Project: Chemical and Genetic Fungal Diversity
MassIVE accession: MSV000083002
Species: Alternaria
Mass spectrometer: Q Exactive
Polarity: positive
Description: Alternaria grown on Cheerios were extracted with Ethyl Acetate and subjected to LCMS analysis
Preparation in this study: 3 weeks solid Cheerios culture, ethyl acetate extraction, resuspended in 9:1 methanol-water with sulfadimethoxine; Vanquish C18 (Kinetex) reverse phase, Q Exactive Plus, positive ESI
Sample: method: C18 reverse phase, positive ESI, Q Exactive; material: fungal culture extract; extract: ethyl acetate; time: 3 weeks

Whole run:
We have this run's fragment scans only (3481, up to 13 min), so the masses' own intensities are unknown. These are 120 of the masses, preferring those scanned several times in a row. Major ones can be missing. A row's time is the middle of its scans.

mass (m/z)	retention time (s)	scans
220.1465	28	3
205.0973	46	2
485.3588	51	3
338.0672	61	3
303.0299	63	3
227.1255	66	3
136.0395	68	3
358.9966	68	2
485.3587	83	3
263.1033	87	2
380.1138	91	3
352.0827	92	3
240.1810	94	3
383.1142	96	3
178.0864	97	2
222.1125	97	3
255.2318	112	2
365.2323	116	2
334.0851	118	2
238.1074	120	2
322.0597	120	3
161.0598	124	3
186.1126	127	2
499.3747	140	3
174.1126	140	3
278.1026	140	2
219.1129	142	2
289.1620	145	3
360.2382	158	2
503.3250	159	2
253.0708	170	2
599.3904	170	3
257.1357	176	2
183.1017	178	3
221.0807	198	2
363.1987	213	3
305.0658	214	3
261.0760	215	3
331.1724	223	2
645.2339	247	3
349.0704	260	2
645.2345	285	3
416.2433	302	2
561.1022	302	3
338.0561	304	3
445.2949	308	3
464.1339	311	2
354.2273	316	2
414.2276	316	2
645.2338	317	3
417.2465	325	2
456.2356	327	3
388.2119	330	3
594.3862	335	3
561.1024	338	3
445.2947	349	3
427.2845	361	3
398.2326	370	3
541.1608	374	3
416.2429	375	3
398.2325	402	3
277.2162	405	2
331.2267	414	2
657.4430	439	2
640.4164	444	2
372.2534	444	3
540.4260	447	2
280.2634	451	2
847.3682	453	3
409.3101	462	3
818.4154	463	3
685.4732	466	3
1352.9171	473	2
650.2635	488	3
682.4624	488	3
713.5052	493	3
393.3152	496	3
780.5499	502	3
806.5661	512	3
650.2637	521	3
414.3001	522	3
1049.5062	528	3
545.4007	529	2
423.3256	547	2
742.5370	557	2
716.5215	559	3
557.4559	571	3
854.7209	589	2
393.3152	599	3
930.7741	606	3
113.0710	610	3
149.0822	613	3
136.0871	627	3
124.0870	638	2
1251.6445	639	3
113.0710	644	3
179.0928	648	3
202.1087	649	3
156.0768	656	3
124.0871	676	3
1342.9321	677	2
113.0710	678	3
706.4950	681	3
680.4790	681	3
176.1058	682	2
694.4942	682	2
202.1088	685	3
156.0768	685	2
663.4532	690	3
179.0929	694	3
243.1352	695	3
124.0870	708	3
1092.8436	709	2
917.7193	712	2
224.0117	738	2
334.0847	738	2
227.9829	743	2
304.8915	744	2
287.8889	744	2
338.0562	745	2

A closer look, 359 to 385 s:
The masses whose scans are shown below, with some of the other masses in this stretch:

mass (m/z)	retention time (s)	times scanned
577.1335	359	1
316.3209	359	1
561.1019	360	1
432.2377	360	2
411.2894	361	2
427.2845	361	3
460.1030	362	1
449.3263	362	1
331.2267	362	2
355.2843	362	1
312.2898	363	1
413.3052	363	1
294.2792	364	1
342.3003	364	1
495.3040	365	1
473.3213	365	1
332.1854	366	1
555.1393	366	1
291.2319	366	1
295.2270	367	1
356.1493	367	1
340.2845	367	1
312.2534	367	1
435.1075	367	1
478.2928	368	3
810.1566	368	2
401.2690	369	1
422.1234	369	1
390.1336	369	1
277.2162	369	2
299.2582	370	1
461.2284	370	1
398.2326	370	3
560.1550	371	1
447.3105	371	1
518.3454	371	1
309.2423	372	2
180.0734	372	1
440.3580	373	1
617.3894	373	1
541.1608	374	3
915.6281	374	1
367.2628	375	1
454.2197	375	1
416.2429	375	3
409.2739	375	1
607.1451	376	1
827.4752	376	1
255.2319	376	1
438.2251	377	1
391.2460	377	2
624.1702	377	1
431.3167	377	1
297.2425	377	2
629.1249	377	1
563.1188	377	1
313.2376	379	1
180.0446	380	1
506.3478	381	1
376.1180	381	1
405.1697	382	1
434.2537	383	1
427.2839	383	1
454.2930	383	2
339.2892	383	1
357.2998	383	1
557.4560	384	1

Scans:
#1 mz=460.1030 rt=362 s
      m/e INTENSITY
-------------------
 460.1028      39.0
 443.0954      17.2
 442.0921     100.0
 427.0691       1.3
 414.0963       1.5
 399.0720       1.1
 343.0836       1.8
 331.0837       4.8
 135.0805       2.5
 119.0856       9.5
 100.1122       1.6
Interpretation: Tentative composition C25H18NO8+. Confidence 0.66.
Peak assignments: 442.0921 C25H16NO7+ (loss of H2O) | 460.1028 C25H18NO8+ (precursor)

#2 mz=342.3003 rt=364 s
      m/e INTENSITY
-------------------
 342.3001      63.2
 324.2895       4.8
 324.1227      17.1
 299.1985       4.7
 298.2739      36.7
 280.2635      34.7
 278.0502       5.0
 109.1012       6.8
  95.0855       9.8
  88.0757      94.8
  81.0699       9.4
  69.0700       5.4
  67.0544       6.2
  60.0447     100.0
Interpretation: Tentative composition C20H40NO3+. Confidence 0.81.
Peak assignments: 60.0447 C2H6NO+ | 67.0544 C5H7+ | 69.0700 C5H9+ | 81.0699 C6H9+ | 88.0757 C4H10NO+ | 95.0855 C7H11+ | 109.1012 C8H13+ | 280.2635 C18H34NO+ (loss of C2H6O2) | 298.2739 C18H36NO2+ (loss of C2H4O) | 324.2895 C20H38NO2+ (loss of H2O) | 342.3001 C20H40NO3+ (precursor)

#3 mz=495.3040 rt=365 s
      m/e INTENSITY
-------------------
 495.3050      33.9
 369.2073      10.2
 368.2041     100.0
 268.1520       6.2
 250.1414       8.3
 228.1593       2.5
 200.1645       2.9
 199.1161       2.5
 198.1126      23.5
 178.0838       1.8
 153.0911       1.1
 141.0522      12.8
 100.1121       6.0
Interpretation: C24H44N2NaO7+; most likely C24H44N2O7 as [M+Na]+. No structure assigned. Confidence 0.99. Class: Peptidomimetics.
Peak assignments: 100.1121 C6H14N+ | 141.0522 C5H10NaO3+ | 198.1126 C10H16NO3+ | 250.1414 C12H21NNaO3+ | 268.1520 C12H23NNaO4+ | 368.2041 C17H31NNaO6+ | 495.3050 C24H44N2NaO7+ (precursor)

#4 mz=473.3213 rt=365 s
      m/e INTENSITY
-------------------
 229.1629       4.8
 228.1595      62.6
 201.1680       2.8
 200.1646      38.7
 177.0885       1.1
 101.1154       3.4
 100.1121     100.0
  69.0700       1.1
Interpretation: Comes out with scan 3, and together they fit one molecule, C24H44N2O7, as [M+Na]+ there and [M+H]+ here. The ion is then C24H45N2O7+.
Peak assignments: 100.1121 C6H14N+ | 200.1646 C11H22NO2+ | 228.1595 C12H22NO3+

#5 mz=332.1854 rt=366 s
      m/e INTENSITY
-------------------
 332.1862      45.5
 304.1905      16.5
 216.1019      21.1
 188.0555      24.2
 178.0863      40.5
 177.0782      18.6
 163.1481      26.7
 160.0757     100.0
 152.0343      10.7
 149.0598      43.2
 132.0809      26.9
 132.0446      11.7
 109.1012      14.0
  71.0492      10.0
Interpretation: Composition C19H26NO4+; not identified further. Confidence 0.99.
Peak assignments: 71.0492 C4H7O+ | 109.1012 C8H13+ | 132.0446 C8H6NO+ | 132.0809 C9H10N+ | 149.0598 C9H9O2+ | 152.0343 C7H6NO3+ | 160.0757 C10H10NO+ | 163.1481 C12H19+ | 177.0782 C10H11NO2+• | 178.0863 C10H12NO2+ | 216.1019 C13H14NO2+ | 304.1905 C18H26NO3+ (loss of CO) | 332.1862 C19H26NO4+ (precursor)

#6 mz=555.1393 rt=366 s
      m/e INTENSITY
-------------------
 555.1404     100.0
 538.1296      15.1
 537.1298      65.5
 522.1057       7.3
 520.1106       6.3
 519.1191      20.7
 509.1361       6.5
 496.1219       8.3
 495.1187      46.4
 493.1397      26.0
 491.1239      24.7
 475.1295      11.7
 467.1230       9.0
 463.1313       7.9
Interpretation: Level 4: C20H20F2N8O9 | [M+H]+.
Peak assignments: 463.1313 C17H19N8O8+ (loss of C3H2F2O) | 475.1295 C19H17F2N8O5+ (loss of CH4O4) | 491.1239 C19H17F2N8O6+ (loss of CH2O2 + H2O) | 493.1397 C19H19F2N8O6+ (loss of CH2O3) | 495.1187 C18H17F2N8O7+ (loss of C2H4O2) | 509.1361 C19H19F2N8O7+ (loss of CH2O2) | 519.1191 C20H17F2N8O7+ (loss of 2 H2O) | 522.1057 C19H16F2N8O8+• | 537.1298 C20H19F2N8O8+ (loss of H2O) | 555.1404 C20H21F2N8O9+ (precursor)

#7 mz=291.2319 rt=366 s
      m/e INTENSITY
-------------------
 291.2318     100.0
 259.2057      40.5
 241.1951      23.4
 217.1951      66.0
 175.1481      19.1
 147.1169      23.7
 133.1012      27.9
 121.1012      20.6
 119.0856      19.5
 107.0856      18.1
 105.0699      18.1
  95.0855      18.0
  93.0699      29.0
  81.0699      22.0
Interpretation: Composition C19H31O2+; not identified further. Confidence 1.00.
Peak assignments: 81.0699 C6H9+ | 93.0699 C7H9+ | 95.0855 C7H11+ | 105.0699 C8H9+ | 107.0856 C8H11+ | 119.0856 C9H11+ | 121.1012 C9H13+ | 133.1012 C10H13+ | 147.1169 C11H15+ | 175.1481 C13H19+ | 217.1951 C16H25+ (loss of C3H6O2) | 241.1951 C18H25+ | 259.2057 C18H27O+ (loss of CH4O) | 291.2318 C19H31O2+ (precursor)

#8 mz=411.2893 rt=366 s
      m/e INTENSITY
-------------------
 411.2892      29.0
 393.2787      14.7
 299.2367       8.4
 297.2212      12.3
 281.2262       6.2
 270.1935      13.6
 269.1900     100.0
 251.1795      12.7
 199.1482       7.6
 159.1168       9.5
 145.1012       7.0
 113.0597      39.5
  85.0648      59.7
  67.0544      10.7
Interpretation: Composition C27H39O3+; not identified further. Confidence 1.00. Class: Steroids and steroid derivatives.
Peak assignments: 67.0544 C5H7+ | 85.0648 C5H9O+ | 113.0597 C6H9O2+ | 145.1012 C11H13+ | 159.1168 C12H15+ | 199.1482 C15H19+ | 251.1795 C19H23+ | 269.1900 C19H25O+ | 281.2262 C21H29+ | 297.2212 C21H29O+ | 299.2367 C21H31O+ | 393.2787 C27H37O2+ (loss of H2O) | 411.2892 C27H39O3+ (precursor)

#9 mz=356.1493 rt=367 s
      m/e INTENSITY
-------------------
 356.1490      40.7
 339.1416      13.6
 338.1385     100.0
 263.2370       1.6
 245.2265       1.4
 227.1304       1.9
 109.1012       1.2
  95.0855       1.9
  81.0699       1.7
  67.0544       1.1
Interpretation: Composition C20H22NO5+; not identified further. May be an in-source fragment. Confidence 0.96.
Peak assignments: 338.1385 C20H20NO4+ (loss of H2O) | 356.1490 C20H22NO5+ (precursor)

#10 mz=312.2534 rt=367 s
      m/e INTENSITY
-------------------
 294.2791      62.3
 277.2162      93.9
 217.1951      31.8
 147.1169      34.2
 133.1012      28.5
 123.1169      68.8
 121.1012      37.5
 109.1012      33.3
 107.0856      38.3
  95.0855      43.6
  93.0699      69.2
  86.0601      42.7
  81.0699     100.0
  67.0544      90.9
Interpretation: Composition C18H34NO3+; not identified further. Confidence 0.98.
Peak assignments: 67.0544 C5H7+ | 81.0699 C6H9+ | 93.0699 C7H9+ | 95.0855 C7H11+ | 107.0856 C8H11+ | 109.1012 C8H13+ | 121.1012 C9H13+ | 123.1169 C9H15+ | 133.1012 C10H13+ | 147.1169 C11H15+ | 217.1951 C16H25+ | 277.2162 C18H29O2+ (loss of H2O + NH3)

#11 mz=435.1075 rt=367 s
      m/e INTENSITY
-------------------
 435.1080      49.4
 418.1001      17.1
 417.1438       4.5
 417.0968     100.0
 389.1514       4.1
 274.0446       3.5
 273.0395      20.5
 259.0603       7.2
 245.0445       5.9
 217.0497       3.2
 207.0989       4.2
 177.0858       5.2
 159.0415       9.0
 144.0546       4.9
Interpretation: Tentative composition C24H19O8+. Confidence 0.59. Class: Anthracenes.
Peak assignments: 245.0445 C13H9O5+ | 259.0603 C14H11O5+ | 273.0395 C14H9O6+ | 417.0968 C24H17O7+ (loss of H2O) | 435.1080 C24H19O8+ (precursor)
Candidates for C24H18O8 [M+H]+, with the chance of each: 0.38 Knipholone, COc1cc(O)c(-c2c(C)cc(O)c3c2C(=O)c2cccc(O)c2C3=O)c(O)c1C(C)=O | 0.62 other

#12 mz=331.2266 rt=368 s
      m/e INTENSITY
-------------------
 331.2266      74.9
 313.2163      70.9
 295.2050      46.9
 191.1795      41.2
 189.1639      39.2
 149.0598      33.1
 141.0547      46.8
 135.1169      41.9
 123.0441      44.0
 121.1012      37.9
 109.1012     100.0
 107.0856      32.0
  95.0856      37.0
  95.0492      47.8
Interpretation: C21H31O3+; most likely C21H30O3 as [M+H]+. No structure assigned. Confidence 0.87. Class: Prenol lipids.
Peak assignments: 95.0492 C6H7O+ | 95.0856 C7H11+ | 107.0856 C8H11+ | 109.1012 C8H13+ | 121.1012 C9H13+ | 123.0441 C7H7O2+ | 135.1169 C10H15+ | 141.0547 C7H9O3+ | 149.0598 C9H9O2+ | 189.1639 C14H21+ | 191.1795 C14H23+ | 295.2050 C21H27O+ (loss of 2 H2O) | 313.2163 C21H29O2+ (loss of H2O) | 331.2266 C21H31O3+ (precursor)

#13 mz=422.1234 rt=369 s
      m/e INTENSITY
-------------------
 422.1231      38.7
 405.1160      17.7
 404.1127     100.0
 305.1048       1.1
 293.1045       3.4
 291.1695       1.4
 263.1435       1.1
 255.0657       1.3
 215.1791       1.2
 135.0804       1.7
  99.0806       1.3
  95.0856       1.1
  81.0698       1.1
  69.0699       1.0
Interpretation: Formula candidates: C23H20NO7+, score 0.85; C18H25NNaO7S+, score 0.14. Mass differences fit H2O to 404.1127.

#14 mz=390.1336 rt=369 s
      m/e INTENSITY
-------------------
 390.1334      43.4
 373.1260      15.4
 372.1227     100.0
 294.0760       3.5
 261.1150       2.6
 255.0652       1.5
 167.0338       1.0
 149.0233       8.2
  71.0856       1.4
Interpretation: Tentative composition C23H20NO5+. Confidence 0.74.
Peak assignments: 149.0233 C8H5O3+ | 372.1227 C23H18NO4+ (loss of H2O) | 390.1334 C23H20NO5+ (precursor)

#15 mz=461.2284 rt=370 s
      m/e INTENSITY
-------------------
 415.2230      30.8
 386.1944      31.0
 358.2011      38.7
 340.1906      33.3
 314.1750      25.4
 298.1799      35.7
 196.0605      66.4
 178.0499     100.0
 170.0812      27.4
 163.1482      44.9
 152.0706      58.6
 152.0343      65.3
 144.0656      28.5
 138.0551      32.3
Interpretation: Tentative composition C24H33N2O7+. Confidence 0.62.
Peak assignments: 138.0551 C7H8NO2+ | 144.0656 C6H10NO3+ | 152.0343 C7H6NO3+ | 152.0706 C8H10NO2+ | 163.1482 C12H19+ | 170.0812 C8H12NO3+ | 178.0499 C9H8NO3+ | 196.0605 C9H10NO4+ | 298.1799 C19H24NO2+ | 314.1750 C19H24NO3+ | 340.1906 C21H26NO3+ | 358.2011 C21H28NO4+ | 415.2230 C23H31N2O5+ (loss of CH2O2)

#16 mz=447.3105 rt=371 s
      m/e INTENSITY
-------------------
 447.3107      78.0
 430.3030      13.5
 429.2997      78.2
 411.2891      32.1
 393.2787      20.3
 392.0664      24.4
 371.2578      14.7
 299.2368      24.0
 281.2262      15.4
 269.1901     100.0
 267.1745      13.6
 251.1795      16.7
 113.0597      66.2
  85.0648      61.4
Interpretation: Composition C27H43O5+; not identified further. Confidence 1.00. Class: Steroids and steroid derivatives.
Peak assignments: 85.0648 C5H9O+ | 113.0597 C6H9O2+ | 269.1901 C19H25O+ | 281.2262 C21H29+ | 299.2368 C21H31O+ | 371.2578 C24H35O3+ (loss of C3H8O2) | 393.2787 C27H37O2+ (loss of 3 H2O) | 411.2891 C27H39O3+ (loss of 2 H2O) | 429.2997 C27H41O4+ (loss of H2O) | 447.3107 C27H43O5+ (precursor)

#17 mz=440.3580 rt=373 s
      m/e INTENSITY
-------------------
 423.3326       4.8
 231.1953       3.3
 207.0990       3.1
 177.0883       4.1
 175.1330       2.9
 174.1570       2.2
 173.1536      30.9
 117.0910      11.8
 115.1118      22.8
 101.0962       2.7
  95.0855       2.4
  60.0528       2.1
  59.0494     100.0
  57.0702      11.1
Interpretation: C22H50NO7+; most likely C22H46O7 as [M+NH4]+. No structure assigned. Confidence 0.97. Class: Organooxygen compounds.
Peak assignments: 57.0702 C4H9+ | 59.0494 C3H7O+ | 115.1118 C7H15O+ | 117.0910 C6H13O2+ | 173.1536 C10H21O2+ | 423.3326 C22H47O7+ (loss of NH3)
Candidates for C22H46O7 [M+NH4]+, with the chance of each: 0.44 CCCCOCC(C)OCC(C)OCC(C)OCC(C)OCC(C)OCC(C)O | 0.14 CCCCOC(C)COC(C)COC(C)COC(C)COC(C)COC(C)CO | 0.05 CC(C)COC(C)COC(C)COC(C)COC(C)COC(C)COC(C)CO | 0.37 other

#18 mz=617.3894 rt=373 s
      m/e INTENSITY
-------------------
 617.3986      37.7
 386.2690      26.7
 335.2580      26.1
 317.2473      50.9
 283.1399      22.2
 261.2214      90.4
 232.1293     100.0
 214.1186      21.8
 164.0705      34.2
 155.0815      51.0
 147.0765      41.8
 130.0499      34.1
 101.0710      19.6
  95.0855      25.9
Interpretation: C33H53N4O7+; most likely C33H52N4O7 as [M+H]+. No structure assigned. Confidence 0.97.
Peak assignments: 95.0855 C7H11+ | 101.0710 C4H9N2O+ | 130.0499 C5H8NO3+ | 147.0765 C5H11N2O3+ | 155.0815 C7H11N2O2+ | 164.0705 C9H10NO2+ | 214.1186 C9H16N3O3+ | 232.1293 C9H18N3O4+ | 261.2214 C18H29O+ | 283.1399 C12H19N4O4+ | 317.2473 C21H33O2+ | 335.2580 C21H35O3+ | 386.2690 C24H36NO3+

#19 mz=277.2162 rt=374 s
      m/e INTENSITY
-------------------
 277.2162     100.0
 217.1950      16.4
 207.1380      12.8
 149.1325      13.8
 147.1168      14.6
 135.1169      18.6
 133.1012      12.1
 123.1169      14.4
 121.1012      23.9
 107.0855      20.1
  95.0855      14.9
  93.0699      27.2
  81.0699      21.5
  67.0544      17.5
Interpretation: Composition C18H29O2+; not identified further. Confidence 1.00.
Peak assignments: 67.0544 C5H7+ | 81.0699 C6H9+ | 93.0699 C7H9+ | 95.0855 C7H11+ | 107.0855 C8H11+ | 121.1012 C9H13+ | 123.1169 C9H15+ | 133.1012 C10H13+ | 135.1169 C10H15+ | 147.1168 C11H15+ | 149.1325 C11H17+ | 207.1380 C13H19O2+ (loss of C5H10) | 217.1950 C16H25+ (loss of C2H4O2) | 277.2162 C18H29O2+ (precursor)

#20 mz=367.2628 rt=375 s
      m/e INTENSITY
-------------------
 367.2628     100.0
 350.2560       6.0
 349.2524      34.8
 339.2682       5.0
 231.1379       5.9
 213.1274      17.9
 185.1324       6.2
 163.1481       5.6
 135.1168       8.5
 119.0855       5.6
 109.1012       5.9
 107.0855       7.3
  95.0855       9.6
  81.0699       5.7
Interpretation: Composition C25H35O2+; not identified further. Confidence 1.00. Class: Prenol lipids.
Peak assignments: 81.0699 C6H9+ | 95.0855 C7H11+ | 107.0855 C8H11+ | 109.1012 C8H13+ | 119.0855 C9H11+ | 135.1168 C10H15+ | 163.1481 C12H19+ | 185.1324 C14H17+ | 213.1274 C15H17O+ | 231.1379 C15H19O2+ | 339.2682 C24H35O+ (loss of CO) | 349.2524 C25H33O+ (loss of H2O) | 367.2628 C25H35O2+ (precursor)

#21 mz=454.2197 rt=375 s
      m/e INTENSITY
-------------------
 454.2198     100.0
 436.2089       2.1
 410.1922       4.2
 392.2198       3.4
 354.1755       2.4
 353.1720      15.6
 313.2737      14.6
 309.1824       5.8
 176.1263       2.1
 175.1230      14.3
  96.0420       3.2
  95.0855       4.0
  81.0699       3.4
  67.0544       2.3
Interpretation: C24H33NNaO6+; most likely C24H33NO6 as [M+Na]+. No structure assigned. Confidence 0.93.
Peak assignments: 67.0544 C5H7+ | 81.0699 C6H9+ | 95.0855 C7H11+ | 96.0420 C3H7NNaO+ | 309.1824 C19H26NaO2+ | 353.1720 C20H26NaO4+ | 392.2198 C23H31NNaO3+ (loss of CH2O3) | 436.2089 C24H31NNaO5+ (loss of H2O) | 454.2198 C24H33NNaO6+ (precursor)

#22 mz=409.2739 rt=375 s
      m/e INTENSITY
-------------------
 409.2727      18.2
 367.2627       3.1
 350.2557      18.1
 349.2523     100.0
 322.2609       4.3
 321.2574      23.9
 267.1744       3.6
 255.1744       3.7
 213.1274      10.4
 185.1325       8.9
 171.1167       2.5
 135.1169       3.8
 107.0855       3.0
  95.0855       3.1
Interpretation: Composition C27H37O3+; not identified further. Confidence 0.96.
Peak assignments: 185.1325 C14H17+ | 213.1274 C15H17O+ | 321.2574 C24H33+ (loss of C3H4O3) | 349.2523 C25H33O+ (loss of C2H4O2) | 409.2727 C27H37O3+ (precursor)

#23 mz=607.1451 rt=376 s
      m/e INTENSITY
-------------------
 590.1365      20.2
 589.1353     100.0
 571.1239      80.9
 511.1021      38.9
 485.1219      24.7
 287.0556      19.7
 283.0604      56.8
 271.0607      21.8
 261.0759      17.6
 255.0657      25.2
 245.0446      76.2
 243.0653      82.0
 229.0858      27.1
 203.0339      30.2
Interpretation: Composition C31H27O13+; not identified further. Confidence 0.99.
Peak assignments: 203.0339 C11H7O4+ | 229.0858 C14H13O3+ | 243.0653 C14H11O4+ | 245.0446 C13H9O5+ | 255.0657 C15H11O4+ | 261.0759 C14H13O5+ | 271.0607 C15H11O5+ | 283.0604 C16H11O5+ | 287.0556 C15H11O6+ | 485.1219 C28H21O8+ | 511.1021 C29H19O9+ | 571.1239 C31H23O11+ (loss of 2 H2O) | 589.1353 C31H25O12+ (loss of H2O)

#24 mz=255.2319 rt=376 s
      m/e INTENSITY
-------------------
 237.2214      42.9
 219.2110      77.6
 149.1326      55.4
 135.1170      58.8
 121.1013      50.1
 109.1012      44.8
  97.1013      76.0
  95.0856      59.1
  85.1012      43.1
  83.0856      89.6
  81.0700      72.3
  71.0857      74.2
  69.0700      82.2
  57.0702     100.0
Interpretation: Composition C16H31O2+; not identified further. Confidence 1.00. Class: Fatty Acyls.
Peak assignments: 57.0702 C4H9+ | 69.0700 C5H9+ | 71.0857 C5H11+ | 81.0700 C6H9+ | 83.0856 C6H11+ | 85.1012 C6H13+ | 95.0856 C7H11+ | 97.1013 C7H13+ | 109.1012 C8H13+ | 121.1013 C9H13+ | 135.1170 C10H15+ | 219.2110 C16H27+ (loss of 2 H2O) | 237.2214 C16H29O+ (loss of H2O)

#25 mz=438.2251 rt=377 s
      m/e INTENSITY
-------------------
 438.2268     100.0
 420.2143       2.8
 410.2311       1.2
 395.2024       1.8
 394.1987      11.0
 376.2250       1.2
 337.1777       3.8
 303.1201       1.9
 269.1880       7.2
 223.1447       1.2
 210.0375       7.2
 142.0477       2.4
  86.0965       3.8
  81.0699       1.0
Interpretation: C24H33NNaO5+; most likely C24H33NO5 as [M+Na]+. No structure assigned. Confidence 0.90.
Peak assignments: 81.0699 C6H9+ | 86.0965 C5H12N+ | 142.0477 C4H9NNaO3+ | 210.0375 C7H9NNaO5+ | 269.1880 C17H26NaO+ | 303.1201 C15H20NaO5+ | 337.1777 C20H26NaO3+ | 376.2250 C23H31NNaO2+ (loss of CH2O3) | 394.1987 C22H29NNaO4+ (loss of C2H4O) | 410.2311 C23H33NNaO4+ (loss of CO) | 420.2143 C24H31NNaO4+ (loss of H2O) | 438.2268 C24H33NNaO5+ (precursor)

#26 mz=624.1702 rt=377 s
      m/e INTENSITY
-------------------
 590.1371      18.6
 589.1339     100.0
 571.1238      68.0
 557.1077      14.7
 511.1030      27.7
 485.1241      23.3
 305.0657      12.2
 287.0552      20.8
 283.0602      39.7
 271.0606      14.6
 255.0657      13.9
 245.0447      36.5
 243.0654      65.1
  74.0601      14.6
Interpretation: C31H30NO13+; most likely C31H26O13 as [M+NH4]+. No structure assigned. Confidence 0.95.
Peak assignments: 243.0654 C14H11O4+ | 245.0447 C13H9O5+ | 255.0657 C15H11O4+ | 271.0606 C15H11O5+ | 283.0602 C16H11O5+ | 287.0552 C15H11O6+ | 305.0657 C15H13O7+ | 485.1241 C28H21O8+ | 511.1030 C29H19O9+ | 557.1077 C30H21O11+ | 571.1238 C31H23O11+ (loss of 2 H2O + NH3) | 589.1339 C31H25O12+ (loss of H2O + NH3)

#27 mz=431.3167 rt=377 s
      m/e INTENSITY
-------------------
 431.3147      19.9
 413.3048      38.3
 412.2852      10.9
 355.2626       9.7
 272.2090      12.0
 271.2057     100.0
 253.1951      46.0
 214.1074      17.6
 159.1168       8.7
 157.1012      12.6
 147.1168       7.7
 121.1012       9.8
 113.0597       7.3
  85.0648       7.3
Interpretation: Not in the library, but it fragments like diosgenin (CC1CCC2(OC1)OC1CC3C4CC=C5CC(O)CCC5(C)C4CCC3(C)C1C2C) offset by +15.9949 = +O. 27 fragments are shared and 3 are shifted. Likely C27H42O4, observed as [M+H]+. The formula is firmer than the structure.
Peak assignments: 121.1012 C9H13+ | 147.1168 C11H15+ | 157.1012 C12H13+ | 159.1168 C12H15+ | 253.1951 C19H25+ | 271.2057 C19H27O+ | 431.3147 C27H43O4+ (precursor)

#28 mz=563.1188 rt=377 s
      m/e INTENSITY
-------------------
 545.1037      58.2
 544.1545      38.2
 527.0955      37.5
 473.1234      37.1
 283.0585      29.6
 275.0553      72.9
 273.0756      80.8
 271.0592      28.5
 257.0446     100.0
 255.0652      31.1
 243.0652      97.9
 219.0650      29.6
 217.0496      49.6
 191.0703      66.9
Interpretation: C29H23O12+; most likely C29H22O12 as [M+H]+. No structure assigned. Confidence 0.96.
Peak assignments: 191.0703 C11H11O3+ | 217.0496 C12H9O4+ | 219.0650 C12H11O4+ | 243.0652 C14H11O4+ | 255.0652 C15H11O4+ | 257.0446 C14H9O5+ | 271.0592 C15H11O5+ | 273.0756 C15H13O5+ | 275.0553 C14H11O6+ | 473.1234 C27H21O8+ (loss of C2H2O4) | 527.0955 C29H19O10+ (loss of 2 H2O)

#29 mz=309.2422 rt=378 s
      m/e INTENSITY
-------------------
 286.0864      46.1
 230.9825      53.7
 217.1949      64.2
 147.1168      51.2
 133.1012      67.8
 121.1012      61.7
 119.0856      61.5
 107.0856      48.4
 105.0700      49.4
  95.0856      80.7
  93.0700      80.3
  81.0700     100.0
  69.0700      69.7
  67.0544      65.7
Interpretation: Composition C19H33O3+; not identified further. Confidence 0.99.
Peak assignments: 67.0544 C5H7+ | 69.0700 C5H9+ | 81.0700 C6H9+ | 93.0700 C7H9+ | 95.0856 C7H11+ | 105.0700 C8H9+ | 107.0856 C8H11+ | 119.0856 C9H11+ | 121.1012 C9H13+ | 133.1012 C10H13+ | 147.1168 C11H15+ | 217.1949 C16H25+ (loss of C3H8O3)

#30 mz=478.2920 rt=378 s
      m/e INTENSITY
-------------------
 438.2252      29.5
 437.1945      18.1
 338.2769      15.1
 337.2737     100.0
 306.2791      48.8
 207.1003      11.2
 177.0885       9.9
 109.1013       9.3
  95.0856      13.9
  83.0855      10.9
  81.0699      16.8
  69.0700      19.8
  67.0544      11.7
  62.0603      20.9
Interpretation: lysophosphatidylethanolamine; LPE 18:2; C23H44NO7P; [M+H]+.
Peak assignments: 62.0603 C2H8NO+ | 67.0544 C5H7+ | 69.0700 C5H9+ | 81.0699 C6H9+ | 83.0855 C6H11+ | 95.0856 C7H11+ | 109.1013 C8H13+ | 306.2791 C20H36NO+ | 337.2737 C21H37O3+

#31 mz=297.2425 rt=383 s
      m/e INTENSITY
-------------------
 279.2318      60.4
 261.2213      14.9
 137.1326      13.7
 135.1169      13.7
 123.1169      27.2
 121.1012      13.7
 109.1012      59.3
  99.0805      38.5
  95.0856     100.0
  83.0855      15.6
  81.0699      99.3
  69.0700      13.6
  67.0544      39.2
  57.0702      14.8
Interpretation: Composition C18H33O3+; not identified further. Confidence 1.00.
Peak assignments: 57.0702 C4H9+ | 67.0544 C5H7+ | 69.0700 C5H9+ | 81.0699 C6H9+ | 83.0855 C6H11+ | 95.0856 C7H11+ | 99.0805 C6H11O+ | 109.1012 C8H13+ | 121.1012 C9H13+ | 123.1169 C9H15+ | 135.1169 C10H15+ | 137.1326 C10H17+ | 261.2213 C18H29O+ (loss of 2 H2O) | 279.2318 C18H31O2+ (loss of H2O)

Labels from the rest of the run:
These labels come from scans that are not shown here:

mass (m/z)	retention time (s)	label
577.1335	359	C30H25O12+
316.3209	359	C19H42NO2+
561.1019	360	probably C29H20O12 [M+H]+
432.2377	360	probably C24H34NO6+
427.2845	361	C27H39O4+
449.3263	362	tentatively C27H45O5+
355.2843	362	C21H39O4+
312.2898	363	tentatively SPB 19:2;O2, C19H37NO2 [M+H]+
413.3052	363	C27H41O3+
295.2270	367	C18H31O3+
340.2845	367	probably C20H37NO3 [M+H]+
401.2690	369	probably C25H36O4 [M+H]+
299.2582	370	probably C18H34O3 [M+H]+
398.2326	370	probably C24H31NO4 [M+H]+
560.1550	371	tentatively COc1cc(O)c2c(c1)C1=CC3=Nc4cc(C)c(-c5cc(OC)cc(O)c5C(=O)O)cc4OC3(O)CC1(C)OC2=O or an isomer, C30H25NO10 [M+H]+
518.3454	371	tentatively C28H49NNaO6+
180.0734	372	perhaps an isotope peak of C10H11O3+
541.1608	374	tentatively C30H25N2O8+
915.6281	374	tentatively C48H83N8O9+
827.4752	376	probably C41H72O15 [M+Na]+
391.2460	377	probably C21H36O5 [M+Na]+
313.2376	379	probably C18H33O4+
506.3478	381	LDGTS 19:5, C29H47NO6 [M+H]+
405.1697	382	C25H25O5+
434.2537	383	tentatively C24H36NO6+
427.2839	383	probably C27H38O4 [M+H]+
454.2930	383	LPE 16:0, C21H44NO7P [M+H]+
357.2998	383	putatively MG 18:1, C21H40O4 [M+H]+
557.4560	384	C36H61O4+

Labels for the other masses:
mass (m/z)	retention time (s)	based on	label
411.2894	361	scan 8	C27H39O3+
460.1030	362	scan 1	tentatively C25H18NO8+
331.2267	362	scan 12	probably C21H30O3 [M+H]+
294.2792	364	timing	probably [M+H-H2O]+ of the molecule that gives 312.2898 (tentatively SPB 19:2;O2)
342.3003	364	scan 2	tentatively C20H40NO3+
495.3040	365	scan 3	probably C24H44N2O7 [M+Na]+
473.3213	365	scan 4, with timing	probably [M+H]+ of the molecule that gives 495.3040 (C24H44N2O7)
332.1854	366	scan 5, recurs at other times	C19H26NO4+ (perhaps background, or a peak's tail)
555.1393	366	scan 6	probably C20H20F2N8O9 [M+H]+
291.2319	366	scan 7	C19H31O2+
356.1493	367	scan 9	C20H22NO5+
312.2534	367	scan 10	C18H34NO3+
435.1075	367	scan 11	tentatively C24H19O8+
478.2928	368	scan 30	LPE 18:2, C23H44NO7P [M+H]+
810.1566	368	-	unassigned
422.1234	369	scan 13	unassigned
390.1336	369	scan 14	tentatively C23H20NO5+
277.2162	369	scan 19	C18H29O2+
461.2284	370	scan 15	tentatively C24H33N2O7+
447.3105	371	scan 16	C27H43O5+
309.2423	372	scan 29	C19H33O3+
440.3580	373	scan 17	probably C22H46O7 [M+NH4]+
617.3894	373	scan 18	probably C33H52N4O7 [M+H]+
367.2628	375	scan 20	C25H35O2+
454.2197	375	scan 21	probably C24H33NO6 [M+Na]+
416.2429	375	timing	probably [M+H]+ of the molecule that gives 438.2251 (C24H33NO5)
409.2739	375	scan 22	C27H37O3+
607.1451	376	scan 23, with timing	probably [M+H]+ of the molecule that gives 624.1702 (C31H26O13)
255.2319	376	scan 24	C16H31O2+
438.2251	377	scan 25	probably C24H33NO5 [M+Na]+
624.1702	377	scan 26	probably C31H26O13 [M+NH4]+
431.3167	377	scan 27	probably C27H42O4 [M+H]+
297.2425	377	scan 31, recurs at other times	C18H33O3+ (perhaps background, or a peak's tail)
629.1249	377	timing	probably [M+Na]+ of the molecule that gives 624.1702 (C31H26O13)
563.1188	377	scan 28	probably C29H22O12 [M+H]+
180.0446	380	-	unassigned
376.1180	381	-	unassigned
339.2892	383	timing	probably [M+H-H2O]+ of the molecule that gives 357.2998 (putatively MG 18:1)

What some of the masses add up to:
- At 363 s, 2 masses probably come from one molecule, tentatively SPB 19:2;O2 (C19H37NO2): 312.2898 [M+H]+ and 294.2792 [M+H-H2O]+.
- At 365 s, 2 masses probably come from one molecule, C24H44N2O7: 495.3040 [M+Na]+ and 473.3213 [M+H]+.
- At 377 s, 2 masses probably come from one molecule, C24H33NO5: 438.2251 [M+Na]+ and 416.2429 [M+H]+.
- At 377 s, 3 masses probably come from one molecule, C31H26O13: 624.1702 [M+NH4]+, 607.1451 [M+H]+ and 629.1249 [M+Na]+.
- At 383 s, 2 masses probably come from one molecule, putatively MG 18:1 (C21H40O4): 357.2998 [M+H]+ and 339.2892 [M+H-H2O]+.